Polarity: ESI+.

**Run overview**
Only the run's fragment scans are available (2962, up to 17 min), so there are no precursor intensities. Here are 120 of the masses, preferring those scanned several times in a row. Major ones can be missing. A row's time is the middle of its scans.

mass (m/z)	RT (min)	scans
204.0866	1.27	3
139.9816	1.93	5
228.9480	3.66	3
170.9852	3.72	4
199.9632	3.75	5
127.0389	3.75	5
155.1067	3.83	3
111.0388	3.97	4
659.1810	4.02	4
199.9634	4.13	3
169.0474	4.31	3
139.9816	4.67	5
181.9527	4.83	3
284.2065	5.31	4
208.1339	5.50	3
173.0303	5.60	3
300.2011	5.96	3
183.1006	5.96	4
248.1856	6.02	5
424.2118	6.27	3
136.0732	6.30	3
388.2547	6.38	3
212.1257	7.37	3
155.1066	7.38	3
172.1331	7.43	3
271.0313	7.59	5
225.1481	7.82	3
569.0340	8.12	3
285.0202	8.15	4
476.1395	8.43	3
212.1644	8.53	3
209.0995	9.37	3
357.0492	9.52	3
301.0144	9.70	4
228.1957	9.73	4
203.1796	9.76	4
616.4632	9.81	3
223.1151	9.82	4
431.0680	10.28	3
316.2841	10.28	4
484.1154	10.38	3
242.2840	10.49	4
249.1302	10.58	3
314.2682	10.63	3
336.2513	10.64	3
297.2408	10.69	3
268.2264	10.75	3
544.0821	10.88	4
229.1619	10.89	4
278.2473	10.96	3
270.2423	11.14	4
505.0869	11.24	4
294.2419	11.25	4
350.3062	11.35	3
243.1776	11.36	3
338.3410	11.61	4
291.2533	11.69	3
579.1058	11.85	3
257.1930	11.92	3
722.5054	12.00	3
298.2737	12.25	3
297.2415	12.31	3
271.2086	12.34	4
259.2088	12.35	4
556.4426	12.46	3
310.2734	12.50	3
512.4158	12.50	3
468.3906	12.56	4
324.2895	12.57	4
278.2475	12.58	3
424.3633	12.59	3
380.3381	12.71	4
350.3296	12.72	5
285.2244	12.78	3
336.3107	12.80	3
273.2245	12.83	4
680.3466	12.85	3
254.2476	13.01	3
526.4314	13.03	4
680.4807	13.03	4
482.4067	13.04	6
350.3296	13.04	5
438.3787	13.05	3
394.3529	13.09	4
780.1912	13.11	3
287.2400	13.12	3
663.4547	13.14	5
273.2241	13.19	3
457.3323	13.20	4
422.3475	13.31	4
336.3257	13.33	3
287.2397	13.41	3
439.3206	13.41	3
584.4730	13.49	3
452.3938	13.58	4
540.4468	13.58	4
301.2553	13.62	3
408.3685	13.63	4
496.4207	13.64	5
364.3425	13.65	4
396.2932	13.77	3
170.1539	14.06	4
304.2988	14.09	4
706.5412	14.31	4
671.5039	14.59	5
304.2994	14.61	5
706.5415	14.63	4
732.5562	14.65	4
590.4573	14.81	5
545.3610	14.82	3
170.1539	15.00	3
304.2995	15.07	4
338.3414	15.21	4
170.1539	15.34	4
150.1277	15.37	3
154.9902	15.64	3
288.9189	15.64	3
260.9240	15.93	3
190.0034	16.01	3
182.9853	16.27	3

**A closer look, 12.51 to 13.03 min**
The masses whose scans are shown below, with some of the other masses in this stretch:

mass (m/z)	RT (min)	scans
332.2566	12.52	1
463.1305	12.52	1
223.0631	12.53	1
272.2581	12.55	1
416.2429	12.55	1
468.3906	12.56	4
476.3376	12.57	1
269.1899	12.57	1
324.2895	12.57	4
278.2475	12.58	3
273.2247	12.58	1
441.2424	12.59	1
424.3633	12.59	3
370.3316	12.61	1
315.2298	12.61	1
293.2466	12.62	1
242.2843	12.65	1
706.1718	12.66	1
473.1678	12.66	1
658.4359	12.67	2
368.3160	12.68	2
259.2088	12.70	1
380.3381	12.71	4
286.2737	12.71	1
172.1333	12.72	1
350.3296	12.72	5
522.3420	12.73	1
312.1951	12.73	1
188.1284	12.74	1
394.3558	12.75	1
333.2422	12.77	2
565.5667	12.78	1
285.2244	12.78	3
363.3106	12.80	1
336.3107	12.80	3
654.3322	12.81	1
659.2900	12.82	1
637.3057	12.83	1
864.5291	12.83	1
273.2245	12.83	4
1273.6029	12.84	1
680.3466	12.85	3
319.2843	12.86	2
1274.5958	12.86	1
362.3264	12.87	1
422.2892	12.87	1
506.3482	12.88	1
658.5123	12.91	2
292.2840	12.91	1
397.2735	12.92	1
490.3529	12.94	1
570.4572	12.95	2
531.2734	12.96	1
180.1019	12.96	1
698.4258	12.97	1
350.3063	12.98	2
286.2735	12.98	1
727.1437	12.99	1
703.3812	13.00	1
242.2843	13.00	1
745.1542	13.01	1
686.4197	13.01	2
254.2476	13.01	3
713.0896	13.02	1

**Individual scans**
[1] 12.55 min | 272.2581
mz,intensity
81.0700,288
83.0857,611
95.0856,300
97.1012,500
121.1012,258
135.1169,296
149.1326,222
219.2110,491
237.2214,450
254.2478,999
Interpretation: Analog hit: 16-hydroxypalmitic acid | O=C(O)CCCCCCCCCCCCCCCO | [M+H]+ | delta -0.9840 | +HN -O. So [M+H]+ of C16H33NO2. Suggests O replaced by NH (such as acid to amide). The formula is firmer than the structure.
Annotated peaks: m/z 81.0700 C6H9+; m/z 83.0857 C6H11+; m/z 95.0856 C7H11+; m/z 97.1012 C7H13+; m/z 121.1012 C9H13+; m/z 135.1169 C10H15+; m/z 149.1326 C11H17+; m/z 219.2110 C16H27+ (2 H2O + NH3 lost); m/z 237.2214 C16H29O+ (H2O + NH3 lost); m/z 254.2478 C16H32NO+ (H2O lost)

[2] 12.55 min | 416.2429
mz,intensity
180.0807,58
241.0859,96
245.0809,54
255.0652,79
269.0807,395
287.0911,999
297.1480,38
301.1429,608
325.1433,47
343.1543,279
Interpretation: Tentative composition C24H34NO5+.
Annotated peaks: m/z 180.0807 C13H10N+; m/z 241.0859 C15H13O3+; m/z 245.0809 C14H13O4+; m/z 287.0911 C16H15O5+; m/z 301.1429 C18H21O4+; m/z 343.1543 C20H23O5+ (C4H11N lost)

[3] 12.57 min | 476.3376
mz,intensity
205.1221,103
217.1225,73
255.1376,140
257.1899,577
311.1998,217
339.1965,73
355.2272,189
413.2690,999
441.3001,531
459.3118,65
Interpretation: Tentative composition C28H46NO5+.
Annotated peaks: m/z 205.1221 C13H17O2+; m/z 217.1225 C14H17O2+; m/z 255.1376 C17H19O2+; m/z 257.1899 C18H25O+; m/z 413.2690 C26H37O4+; m/z 441.3001 C28H41O4+ (H2O + NH3 lost); m/z 459.3118 C28H43O5+ (NH3 lost)

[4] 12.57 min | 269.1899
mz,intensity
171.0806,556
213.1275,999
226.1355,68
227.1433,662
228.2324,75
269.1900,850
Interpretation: The ion is C19H25O+.
Annotated peaks: m/z 171.0806 C12H11O+ (C7H14 lost); m/z 213.1275 C15H17O+ (C4H8 lost); m/z 227.1433 C16H19O+ (C3H6 lost); m/z 269.1900 C19H25O+ (precursor)

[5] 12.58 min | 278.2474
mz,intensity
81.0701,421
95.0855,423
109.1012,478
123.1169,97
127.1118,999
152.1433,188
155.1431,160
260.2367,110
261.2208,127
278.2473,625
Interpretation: The ion is C18H32NO+.
Annotated peaks: m/z 81.0701 C6H9+; m/z 95.0855 C7H11+; m/z 109.1012 C8H13+; m/z 123.1169 C9H15+; m/z 127.1118 C8H15O+; m/z 152.1433 C10H18N+; m/z 155.1431 C10H19O+; m/z 260.2367 C18H30N+ (H2O lost); m/z 261.2208 C18H29O+ (NH3 lost); m/z 278.2473 C18H32NO+ (precursor)

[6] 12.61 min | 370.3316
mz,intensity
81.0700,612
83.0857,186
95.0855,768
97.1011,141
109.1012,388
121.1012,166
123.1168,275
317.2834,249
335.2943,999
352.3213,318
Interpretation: The ion is C22H44NO3+.
Annotated peaks: m/z 81.0700 C6H9+; m/z 83.0857 C6H11+; m/z 95.0855 C7H11+; m/z 97.1011 C7H13+; m/z 109.1012 C8H13+; m/z 121.1012 C9H13+; m/z 123.1168 C9H15+; m/z 317.2834 C22H37O+ (2 H2O + NH3 lost); m/z 335.2943 C22H39O2+ (H2O + NH3 lost); m/z 352.3213 C22H42NO2+ (H2O lost)

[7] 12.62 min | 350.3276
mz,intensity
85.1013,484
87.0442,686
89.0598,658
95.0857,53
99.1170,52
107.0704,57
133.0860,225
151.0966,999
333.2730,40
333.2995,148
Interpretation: C19H44NO4+; most likely C19H40O4 as [M+NH4]+. No structure assigned. Likely class: Organooxygen compounds.
Annotated peaks: m/z 85.1013 C6H13+; m/z 87.0442 C4H7O2+; m/z 95.0857 C7H11+; m/z 99.1170 C7H15+; m/z 107.0704 C4H11O3+; m/z 151.0966 C6H15O4+; m/z 333.2995 C19H41O4+ (NH3 lost)
Structure candidates for C19H40O4 [M+NH4]+, most likely first: 2-[2-(2-tridecoxyethoxy)ethoxy]ethanol, CCCCCCCCCCCCCOCCOCCOCCO, p=0.45; 2-[2-[2-(11-methyldodecoxy)ethoxy]ethoxy]ethanol, CC(C)CCCCCCCCCCOCCOCCOCCO, p=0.04; other, p=0.51

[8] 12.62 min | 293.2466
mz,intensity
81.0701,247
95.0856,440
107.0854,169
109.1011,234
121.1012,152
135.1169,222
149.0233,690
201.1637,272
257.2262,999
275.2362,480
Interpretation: The ion is C19H33O2+.
Annotated peaks: m/z 81.0701 C6H9+; m/z 95.0856 C7H11+; m/z 107.0854 C8H11+; m/z 109.1011 C8H13+; m/z 121.1012 C9H13+; m/z 135.1169 C10H15+; m/z 257.2262 C19H29+ (2 H2O lost); m/z 275.2362 C19H31O+ (H2O lost)

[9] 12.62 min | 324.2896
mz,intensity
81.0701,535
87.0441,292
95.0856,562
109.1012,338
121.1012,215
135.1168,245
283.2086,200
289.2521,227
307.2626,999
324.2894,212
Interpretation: The ion is C20H38NO2+.
Annotated peaks: m/z 81.0701 C6H9+; m/z 87.0441 C4H7O2+; m/z 95.0856 C7H11+; m/z 109.1012 C8H13+; m/z 121.1012 C9H13+; m/z 135.1168 C10H15+; m/z 289.2521 C20H33O+ (H2O + NH3 lost); m/z 307.2626 C20H35O2+ (NH3 lost); m/z 324.2894 C20H38NO2+ (precursor)

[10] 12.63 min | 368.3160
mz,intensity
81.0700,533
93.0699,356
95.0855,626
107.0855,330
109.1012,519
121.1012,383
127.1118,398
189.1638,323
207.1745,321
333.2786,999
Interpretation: C22H42NO3+; most likely C22H41NO3 as [M+H]+. No structure assigned.
Annotated peaks: m/z 81.0700 C6H9+; m/z 93.0699 C7H9+; m/z 95.0855 C7H11+; m/z 107.0855 C8H11+; m/z 109.1012 C8H13+; m/z 121.1012 C9H13+; m/z 127.1118 C8H15O+; m/z 189.1638 C14H21+; m/z 207.1745 C14H23O+; m/z 333.2786 C22H37O2+ (H2O + NH3 lost)

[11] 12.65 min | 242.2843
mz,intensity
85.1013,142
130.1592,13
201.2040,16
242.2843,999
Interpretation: The ion is C16H36N+. Likely class: Organonitrogen compounds.
Annotated peaks: m/z 85.1013 C6H13+; m/z 130.1592 C8H20N+; m/z 242.2843 C16H36N+ (precursor)

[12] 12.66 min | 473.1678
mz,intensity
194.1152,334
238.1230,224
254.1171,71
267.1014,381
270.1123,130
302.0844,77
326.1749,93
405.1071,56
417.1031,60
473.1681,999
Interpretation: Neutral losses: C5H8 to 405.1071. Formula: undetermined. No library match.

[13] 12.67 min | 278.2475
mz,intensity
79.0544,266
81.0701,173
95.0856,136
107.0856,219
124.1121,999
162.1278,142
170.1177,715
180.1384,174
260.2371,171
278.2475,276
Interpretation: The ion is C18H32NO+.
Annotated peaks: m/z 79.0544 C6H7+; m/z 81.0701 C6H9+; m/z 95.0856 C7H11+; m/z 107.0856 C8H11+; m/z 124.1121 C8H14N+; m/z 162.1278 C11H16N+; m/z 180.1384 C11H18NO+ (C7H14 lost); m/z 260.2371 C18H30N+ (H2O lost); m/z 278.2475 C18H32NO+ (precursor)

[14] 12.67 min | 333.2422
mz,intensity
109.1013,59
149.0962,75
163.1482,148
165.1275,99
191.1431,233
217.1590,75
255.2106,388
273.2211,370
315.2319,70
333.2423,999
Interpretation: The ion is C21H33O3+. Likely class: Prenol lipids.
Annotated peaks: m/z 109.1013 C8H13+; m/z 149.0962 C10H13O+; m/z 163.1482 C12H19+; m/z 165.1275 C11H17O+; m/z 191.1431 C13H19O+; m/z 217.1590 C15H21O+; m/z 255.2106 C19H27+ (C2H6O3 lost); m/z 273.2211 C19H29O+ (C2H4O2 lost); m/z 315.2319 C21H31O2+ (H2O lost); m/z 333.2423 C21H33O3+ (precursor)

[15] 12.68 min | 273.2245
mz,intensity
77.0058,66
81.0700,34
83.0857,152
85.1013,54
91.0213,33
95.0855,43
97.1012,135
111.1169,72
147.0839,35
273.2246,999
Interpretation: C16H33OS+; most likely C16H32OS as [M+H]+. No structure assigned.
Annotated peaks: m/z 77.0058 C2H5OS+; m/z 81.0700 C6H9+; m/z 83.0857 C6H11+; m/z 85.1013 C6H13+; m/z 91.0213 C3H7OS+; m/z 95.0855 C7H11+; m/z 97.1012 C7H13+; m/z 111.1169 C8H15+; m/z 147.0839 C7H15OS+; m/z 273.2246 C16H33OS+ (precursor)

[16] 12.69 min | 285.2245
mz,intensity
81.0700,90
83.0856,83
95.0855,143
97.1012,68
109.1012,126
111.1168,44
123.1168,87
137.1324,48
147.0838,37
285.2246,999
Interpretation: C17H33OS+; most likely C17H32OS as [M+H]+. No structure assigned.
Annotated peaks: m/z 81.0700 C6H9+; m/z 83.0856 C6H11+; m/z 95.0855 C7H11+; m/z 97.1012 C7H13+; m/z 109.1012 C8H13+; m/z 111.1168 C8H15+; m/z 123.1168 C9H15+; m/z 137.1324 C10H17+; m/z 147.0838 C7H15OS+; m/z 285.2246 C17H33OS+ (precursor)

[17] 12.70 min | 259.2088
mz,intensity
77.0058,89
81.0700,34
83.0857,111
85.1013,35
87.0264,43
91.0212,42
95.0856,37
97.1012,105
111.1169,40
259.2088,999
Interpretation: C15H31OS+; most likely C15H30OS as [M+H]+. No structure assigned.
Annotated peaks: m/z 77.0058 C2H5OS+; m/z 81.0700 C6H9+; m/z 83.0857 C6H11+; m/z 85.1013 C6H13+; m/z 87.0264 C4H7S+; m/z 91.0212 C3H7OS+; m/z 95.0856 C7H11+; m/z 97.1012 C7H13+; m/z 111.1169 C8H15+; m/z 259.2088 C15H31OS+ (precursor)

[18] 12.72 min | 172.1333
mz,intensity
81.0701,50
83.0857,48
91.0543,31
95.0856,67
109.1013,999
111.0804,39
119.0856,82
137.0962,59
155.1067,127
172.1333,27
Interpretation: C9H18NO2+; most likely C9H14O2 as [M+NH4]+. No structure assigned.
Annotated peaks: m/z 81.0701 C6H9+ (C3H9NO2 lost); m/z 83.0857 C6H11+ (C3H7NO2 lost); m/z 95.0856 C7H11+ (C2H7NO2 lost); m/z 109.1013 C8H13+ (CH5NO2 lost); m/z 119.0856 C9H11+ (2 H2O + NH3 lost); m/z 137.0962 C9H13O+ (H2O + NH3 lost); m/z 155.1067 C9H15O2+ (NH3 lost); m/z 172.1333 C9H18NO2+ (precursor)

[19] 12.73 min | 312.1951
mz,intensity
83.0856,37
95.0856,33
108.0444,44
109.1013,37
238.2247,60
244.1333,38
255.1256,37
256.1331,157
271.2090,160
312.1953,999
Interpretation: C20H26NO2+; most likely C20H25NO2 as [M+H]+. No structure assigned.
Annotated peaks: m/z 83.0856 C6H11+; m/z 95.0856 C7H11+; m/z 108.0444 C6H6NO+; m/z 109.1013 C8H13+; m/z 244.1333 C15H18NO2+ (C5H8 lost); m/z 255.1256 C16H17NO2+•; m/z 256.1331 C16H18NO2+ (C4H8 lost); m/z 312.1953 C20H26NO2+ (precursor)

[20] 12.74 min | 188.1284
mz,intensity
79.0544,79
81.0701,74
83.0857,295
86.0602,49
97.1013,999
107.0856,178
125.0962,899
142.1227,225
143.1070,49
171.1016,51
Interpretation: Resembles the [M+H]+ spectrum of Azelaic acid (O=C(O)CCCCCCCC(=O)O, m/z 189.1121); the precursor differs by +HN -O. Likely C9H17NO3, observed as [M+H]+. Probably O replaced by NH (such as acid to amide); the site is not known. The formula is firmer than the structure.
Annotated peaks: m/z 79.0544 C6H7+; m/z 81.0701 C6H9+; m/z 83.0857 C6H11+; m/z 86.0602 C4H8NO+; m/z 97.1013 C7H13+ (C2H5NO3 lost); m/z 107.0856 C8H11+; m/z 125.0962 C8H13O+ (CH5NO2 lost); m/z 142.1227 C8H16NO+ (CH2O2 lost); m/z 143.1070 C8H15O2+ (CH3NO lost); m/z 171.1016 C9H15O3+ (NH3 lost)

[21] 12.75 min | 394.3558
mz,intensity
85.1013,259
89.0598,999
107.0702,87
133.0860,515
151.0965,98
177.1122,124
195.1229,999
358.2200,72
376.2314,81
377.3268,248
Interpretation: C21H48NO5+; most likely C21H44O5 as [M+NH4]+. No structure assigned. Likely class: Organooxygen compounds.
Annotated peaks: m/z 85.1013 C6H13+; m/z 107.0702 C4H11O3+; m/z 151.0965 C6H15O4+; m/z 195.1229 C8H19O5+; m/z 377.3268 C21H45O5+ (NH3 lost)

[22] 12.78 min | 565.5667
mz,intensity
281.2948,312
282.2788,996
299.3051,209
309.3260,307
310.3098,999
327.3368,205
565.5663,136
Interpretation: Likely N-[2-(hexadecanoylamino)ethyl]octadecanamide, CCCCCCCCCCCCCCCCCC(=O)NCCNC(=O)CCCCCCCCCCCCCCC or a close isomer (C36H72N2O2, [M+H]+). Likely class: Fatty Acyls.
Annotated peaks: m/z 281.2948 C18H37N2+; m/z 282.2788 C18H36NO+; m/z 299.3051 C18H39N2O+; m/z 309.3260 C20H41N2+; m/z 310.3098 C20H40NO+; m/z 327.3368 C20H43N2O+; m/z 565.5663 C36H73N2O2+ (precursor)

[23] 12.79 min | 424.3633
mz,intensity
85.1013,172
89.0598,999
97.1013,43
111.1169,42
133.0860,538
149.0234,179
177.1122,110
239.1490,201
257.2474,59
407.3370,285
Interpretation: Likely Laureth-5, CCCCCCCCCCCCOCCOCCOCCOCCOCCO or a close isomer (C22H46O6, [M+NH4]+). Likely class: Organooxygen compounds.
Annotated peaks: m/z 85.1013 C6H13+; m/z 97.1013 C7H13+; m/z 111.1169 C8H15+; m/z 239.1490 C10H23O6+; m/z 407.3370 C22H47O6+ (NH3 lost)

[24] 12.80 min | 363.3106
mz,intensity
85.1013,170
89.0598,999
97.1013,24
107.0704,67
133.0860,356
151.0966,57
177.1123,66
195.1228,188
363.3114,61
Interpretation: The ion is C20H43O5+. Likely class: Organooxygen compounds.
Annotated peaks: m/z 85.1013 C6H13+; m/z 107.0704 C4H11O3+; m/z 151.0966 C6H15O4+; m/z 195.1228 C8H19O5+; m/z 363.3114 C20H43O5+ (precursor)

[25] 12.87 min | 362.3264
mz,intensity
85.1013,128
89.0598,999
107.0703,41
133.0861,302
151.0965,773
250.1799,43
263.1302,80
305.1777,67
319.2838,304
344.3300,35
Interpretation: The ion is C20H44NO4+. Likely class: Organooxygen compounds.
Annotated peaks: m/z 85.1013 C6H13+; m/z 107.0703 C4H11O3+; m/z 151.0965 C6H15O4+; m/z 319.2838 C18H39O4+ (C2H5N lost)

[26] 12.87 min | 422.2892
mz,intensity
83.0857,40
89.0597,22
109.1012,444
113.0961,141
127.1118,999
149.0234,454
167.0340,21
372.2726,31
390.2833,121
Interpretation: Tentative composition C24H40NO5+.
Annotated peaks: m/z 109.1012 C8H13+; m/z 113.0961 C7H13O+; m/z 127.1118 C8H15O+; m/z 149.0234 C8H5O3+

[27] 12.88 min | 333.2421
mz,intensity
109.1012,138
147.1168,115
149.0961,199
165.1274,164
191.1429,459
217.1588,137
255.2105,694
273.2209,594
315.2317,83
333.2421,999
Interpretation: The ion is C21H33O3+. Likely class: Prenol lipids.
Annotated peaks: m/z 109.1012 C8H13+; m/z 147.1168 C11H15+; m/z 149.0961 C10H13O+; m/z 165.1274 C11H17O+; m/z 191.1429 C13H19O+; m/z 217.1588 C15H21O+; m/z 255.2105 C19H27+ (C2H6O3 lost); m/z 273.2209 C19H29O+ (C2H4O2 lost); m/z 315.2317 C21H31O2+ (H2O lost); m/z 333.2421 C21H33O3+ (precursor)

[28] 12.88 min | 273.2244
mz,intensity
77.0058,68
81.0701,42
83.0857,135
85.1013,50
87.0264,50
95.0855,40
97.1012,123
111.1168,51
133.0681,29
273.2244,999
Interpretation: C16H33OS+; most likely C16H32OS as [M+H]+. No structure assigned.
Annotated peaks: m/z 77.0058 C2H5OS+; m/z 81.0701 C6H9+; m/z 83.0857 C6H11+; m/z 85.1013 C6H13+; m/z 87.0264 C4H7S+; m/z 95.0855 C7H11+; m/z 97.1012 C7H13+; m/z 111.1168 C8H15+; m/z 133.0681 C6H13OS+; m/z 273.2244 C16H33OS+ (precursor)

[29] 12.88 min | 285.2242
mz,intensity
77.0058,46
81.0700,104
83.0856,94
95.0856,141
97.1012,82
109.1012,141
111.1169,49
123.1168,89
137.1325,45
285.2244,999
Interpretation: C17H33OS+; most likely C17H32OS as [M+H]+. No structure assigned.
Annotated peaks: m/z 77.0058 C2H5OS+; m/z 81.0700 C6H9+; m/z 83.0856 C6H11+; m/z 95.0856 C7H11+; m/z 97.1012 C7H13+; m/z 109.1012 C8H13+; m/z 111.1169 C8H15+; m/z 123.1168 C9H15+; m/z 137.1325 C10H17+; m/z 285.2244 C17H33OS+ (precursor)

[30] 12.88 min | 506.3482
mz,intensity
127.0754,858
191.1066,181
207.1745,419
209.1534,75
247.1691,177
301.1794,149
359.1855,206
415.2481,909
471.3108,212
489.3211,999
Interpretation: Neutral losses: NH3 to 489.3211, H2O + NH3 to 471.3108. Formula: undetermined. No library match.

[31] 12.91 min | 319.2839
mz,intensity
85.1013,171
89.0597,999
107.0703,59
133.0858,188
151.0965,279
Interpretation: Formula C18H38O4, ion [M+H]+. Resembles Triethylene Glycol Monododecyl Ether (CCCCCCCCCCCCOCCOCCOCCO) but not peak for peak; possibly an isomer. Chain, branch and double-bond positions are not determined.
Annotated peaks: m/z 85.1013 C6H13+; m/z 107.0703 C4H11O3+; m/z 151.0965 C6H15O4+

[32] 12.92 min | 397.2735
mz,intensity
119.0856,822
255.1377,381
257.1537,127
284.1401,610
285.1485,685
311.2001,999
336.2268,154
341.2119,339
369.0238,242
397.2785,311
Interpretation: Tentative composition C26H37O3+.
Annotated peaks: m/z 119.0856 C9H11+; m/z 255.1377 C17H19O2+; m/z 257.1537 C17H21O2+; m/z 284.1401 C18H20O3+•; m/z 285.1485 C18H21O3+; m/z 311.2001 C21H27O2+ (C5H10O lost); m/z 341.2119 C22H29O3+ (C4H8 lost)

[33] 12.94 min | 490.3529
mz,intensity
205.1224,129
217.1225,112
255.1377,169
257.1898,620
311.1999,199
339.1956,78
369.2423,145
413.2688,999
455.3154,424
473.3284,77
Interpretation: Tentative composition C29H48NO5+.
Annotated peaks: m/z 205.1224 C13H17O2+; m/z 217.1225 C14H17O2+; m/z 255.1377 C17H19O2+; m/z 257.1898 C18H25O+; m/z 413.2688 C26H37O4+; m/z 455.3154 C29H43O4+ (H2O + NH3 lost); m/z 473.3284 C29H45O5+ (NH3 lost)

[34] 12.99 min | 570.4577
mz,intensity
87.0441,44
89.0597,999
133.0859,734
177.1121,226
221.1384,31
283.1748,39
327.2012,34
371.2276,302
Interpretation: C29H64NO9+; most likely C29H60O9 as [M+NH4]+. No structure assigned. Likely class: Organooxygen compounds.
Annotated peaks: m/z 87.0441 C4H7O2+; m/z 89.0597 C4H9O2+; m/z 133.0859 C6H13O3+; m/z 177.1121 C8H17O4+; m/z 371.2276 C16H35O9+
Structure candidates for C29H60O9 [M+NH4]+, most likely first: CCCCCCCCCCCC(C)OCCOCCOCCOCCOCCOCCOCCOCCO, p=0.26; CCCCCCCCCCCCCOCCOCCOCCOCCOCCOCCOCCOCCO, p=0.14; CCCCCCCCCCC(CC)OCCOCCOCCOCCOCCOCCOCCOCCO (in silico), p=0.04; CCCCCCC(CCCCCC)OCCOCCOCCOCCOCCOCCOCCOCCO (in silico), p=0.03; other, p=0.53

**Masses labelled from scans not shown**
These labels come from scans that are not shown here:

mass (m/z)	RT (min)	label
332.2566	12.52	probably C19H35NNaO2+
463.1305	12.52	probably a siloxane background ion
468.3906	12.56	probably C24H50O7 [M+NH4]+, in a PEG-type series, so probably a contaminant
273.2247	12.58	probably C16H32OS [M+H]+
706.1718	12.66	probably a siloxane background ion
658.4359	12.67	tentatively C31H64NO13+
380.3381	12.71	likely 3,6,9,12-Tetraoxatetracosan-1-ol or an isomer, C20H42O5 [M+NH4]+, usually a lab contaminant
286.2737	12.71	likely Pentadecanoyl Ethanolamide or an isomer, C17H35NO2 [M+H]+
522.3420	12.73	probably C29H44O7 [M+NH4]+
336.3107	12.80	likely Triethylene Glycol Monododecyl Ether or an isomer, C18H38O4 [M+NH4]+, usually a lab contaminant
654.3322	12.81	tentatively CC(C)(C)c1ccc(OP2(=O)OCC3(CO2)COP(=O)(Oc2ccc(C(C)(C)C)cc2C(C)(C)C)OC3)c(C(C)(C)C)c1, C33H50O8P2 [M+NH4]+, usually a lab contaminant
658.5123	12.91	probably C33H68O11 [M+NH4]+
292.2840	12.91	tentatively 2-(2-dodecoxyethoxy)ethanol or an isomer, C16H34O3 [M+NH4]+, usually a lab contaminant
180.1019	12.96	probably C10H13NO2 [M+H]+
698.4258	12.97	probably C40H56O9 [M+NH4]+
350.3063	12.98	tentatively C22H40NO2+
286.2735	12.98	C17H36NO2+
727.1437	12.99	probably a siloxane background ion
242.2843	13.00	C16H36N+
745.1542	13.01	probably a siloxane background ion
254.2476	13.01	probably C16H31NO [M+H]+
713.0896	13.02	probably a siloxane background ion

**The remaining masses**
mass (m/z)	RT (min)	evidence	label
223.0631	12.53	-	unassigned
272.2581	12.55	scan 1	probably C16H33NO2 [M+H]+
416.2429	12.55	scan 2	tentatively C24H34NO5+
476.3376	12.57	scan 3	tentatively C28H46NO5+
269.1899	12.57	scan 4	C19H25O+
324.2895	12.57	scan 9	C20H38NO2+
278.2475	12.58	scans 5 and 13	C18H32NO+
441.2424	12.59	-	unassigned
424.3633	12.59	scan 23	likely Laureth-5 or an isomer, C22H46O6 [M+NH4]+, usually a lab contaminant
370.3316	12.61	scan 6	C22H44NO3+
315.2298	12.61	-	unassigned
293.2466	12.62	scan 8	C19H33O2+
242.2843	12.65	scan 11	C16H36N+
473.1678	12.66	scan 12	unassigned
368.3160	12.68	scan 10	probably C22H41NO3 [M+H]+
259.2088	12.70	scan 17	probably C15H30OS [M+H]+
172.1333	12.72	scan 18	probably C9H14O2 [M+NH4]+
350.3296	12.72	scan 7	probably C19H40O4 [M+NH4]+
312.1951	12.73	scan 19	probably C20H25NO2 [M+H]+
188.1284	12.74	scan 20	probably C9H17NO3 [M+H]+
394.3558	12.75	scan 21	probably C21H44O5 [M+NH4]+
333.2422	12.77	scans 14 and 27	C21H33O3+
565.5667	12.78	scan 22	likely N-[2-(hexadecanoylamino)ethyl]octadecanamide or an isomer, C36H72N2O2 [M+H]+, usually a lab contaminant
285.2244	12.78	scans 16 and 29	probably C17H32OS [M+H]+
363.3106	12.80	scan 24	C20H43O5+
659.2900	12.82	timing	probably [M+Na]+ of the molecule that gives 654.3322 (C33H50O8P2), usually a lab contaminant
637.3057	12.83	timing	probably [M+H]+ of the molecule that gives 654.3322 (C33H50O8P2), usually a lab contaminant
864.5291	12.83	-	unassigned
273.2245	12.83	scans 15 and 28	probably C16H32OS [M+H]+
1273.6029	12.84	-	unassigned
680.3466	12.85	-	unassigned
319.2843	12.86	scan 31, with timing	probably [M+H]+ of the molecule that gives 336.3107 (likely Triethylene Glycol Monododecyl Ether or an isomer), usually a lab contaminant
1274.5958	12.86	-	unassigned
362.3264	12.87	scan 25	C20H44NO4+
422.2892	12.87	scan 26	tentatively C24H40NO5+
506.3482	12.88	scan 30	unassigned
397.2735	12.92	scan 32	tentatively C26H37O3+
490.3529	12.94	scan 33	tentatively C29H48NO5+
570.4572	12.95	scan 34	probably C29H60O9 [M+NH4]+, in a PEG-type series, so probably a contaminant
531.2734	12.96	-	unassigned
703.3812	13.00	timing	probably [M+Na]+ of the molecule that gives 698.4258 (C40H56O9)
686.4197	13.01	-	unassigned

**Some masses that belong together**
- At 12.80 min, 2 masses probably come from one molecule, likely Triethylene Glycol Monododecyl Ether or an isomer (C18H38O4), usually a lab contaminant: 336.3107 [M+NH4]+ and 319.2843 [M+H]+.
- At 12.81 min, 3 masses probably come from one molecule, tentatively CC(C)(C)c1ccc(OP2(=O)OCC3(CO2)COP(=O)(Oc2ccc(C(C)(C)C)cc2C(C)(C)C)OC3)c(C(C)(C)C)c1 (C33H50O8P2), usually a lab contaminant: 654.3322 [M+NH4]+, 637.3057 [M+H]+ and 659.2900 [M+Na]+.
- At 12.97 min, 2 masses probably come from one molecule, C40H56O9: 698.4258 [M+NH4]+ and 703.3812 [M+Na]+.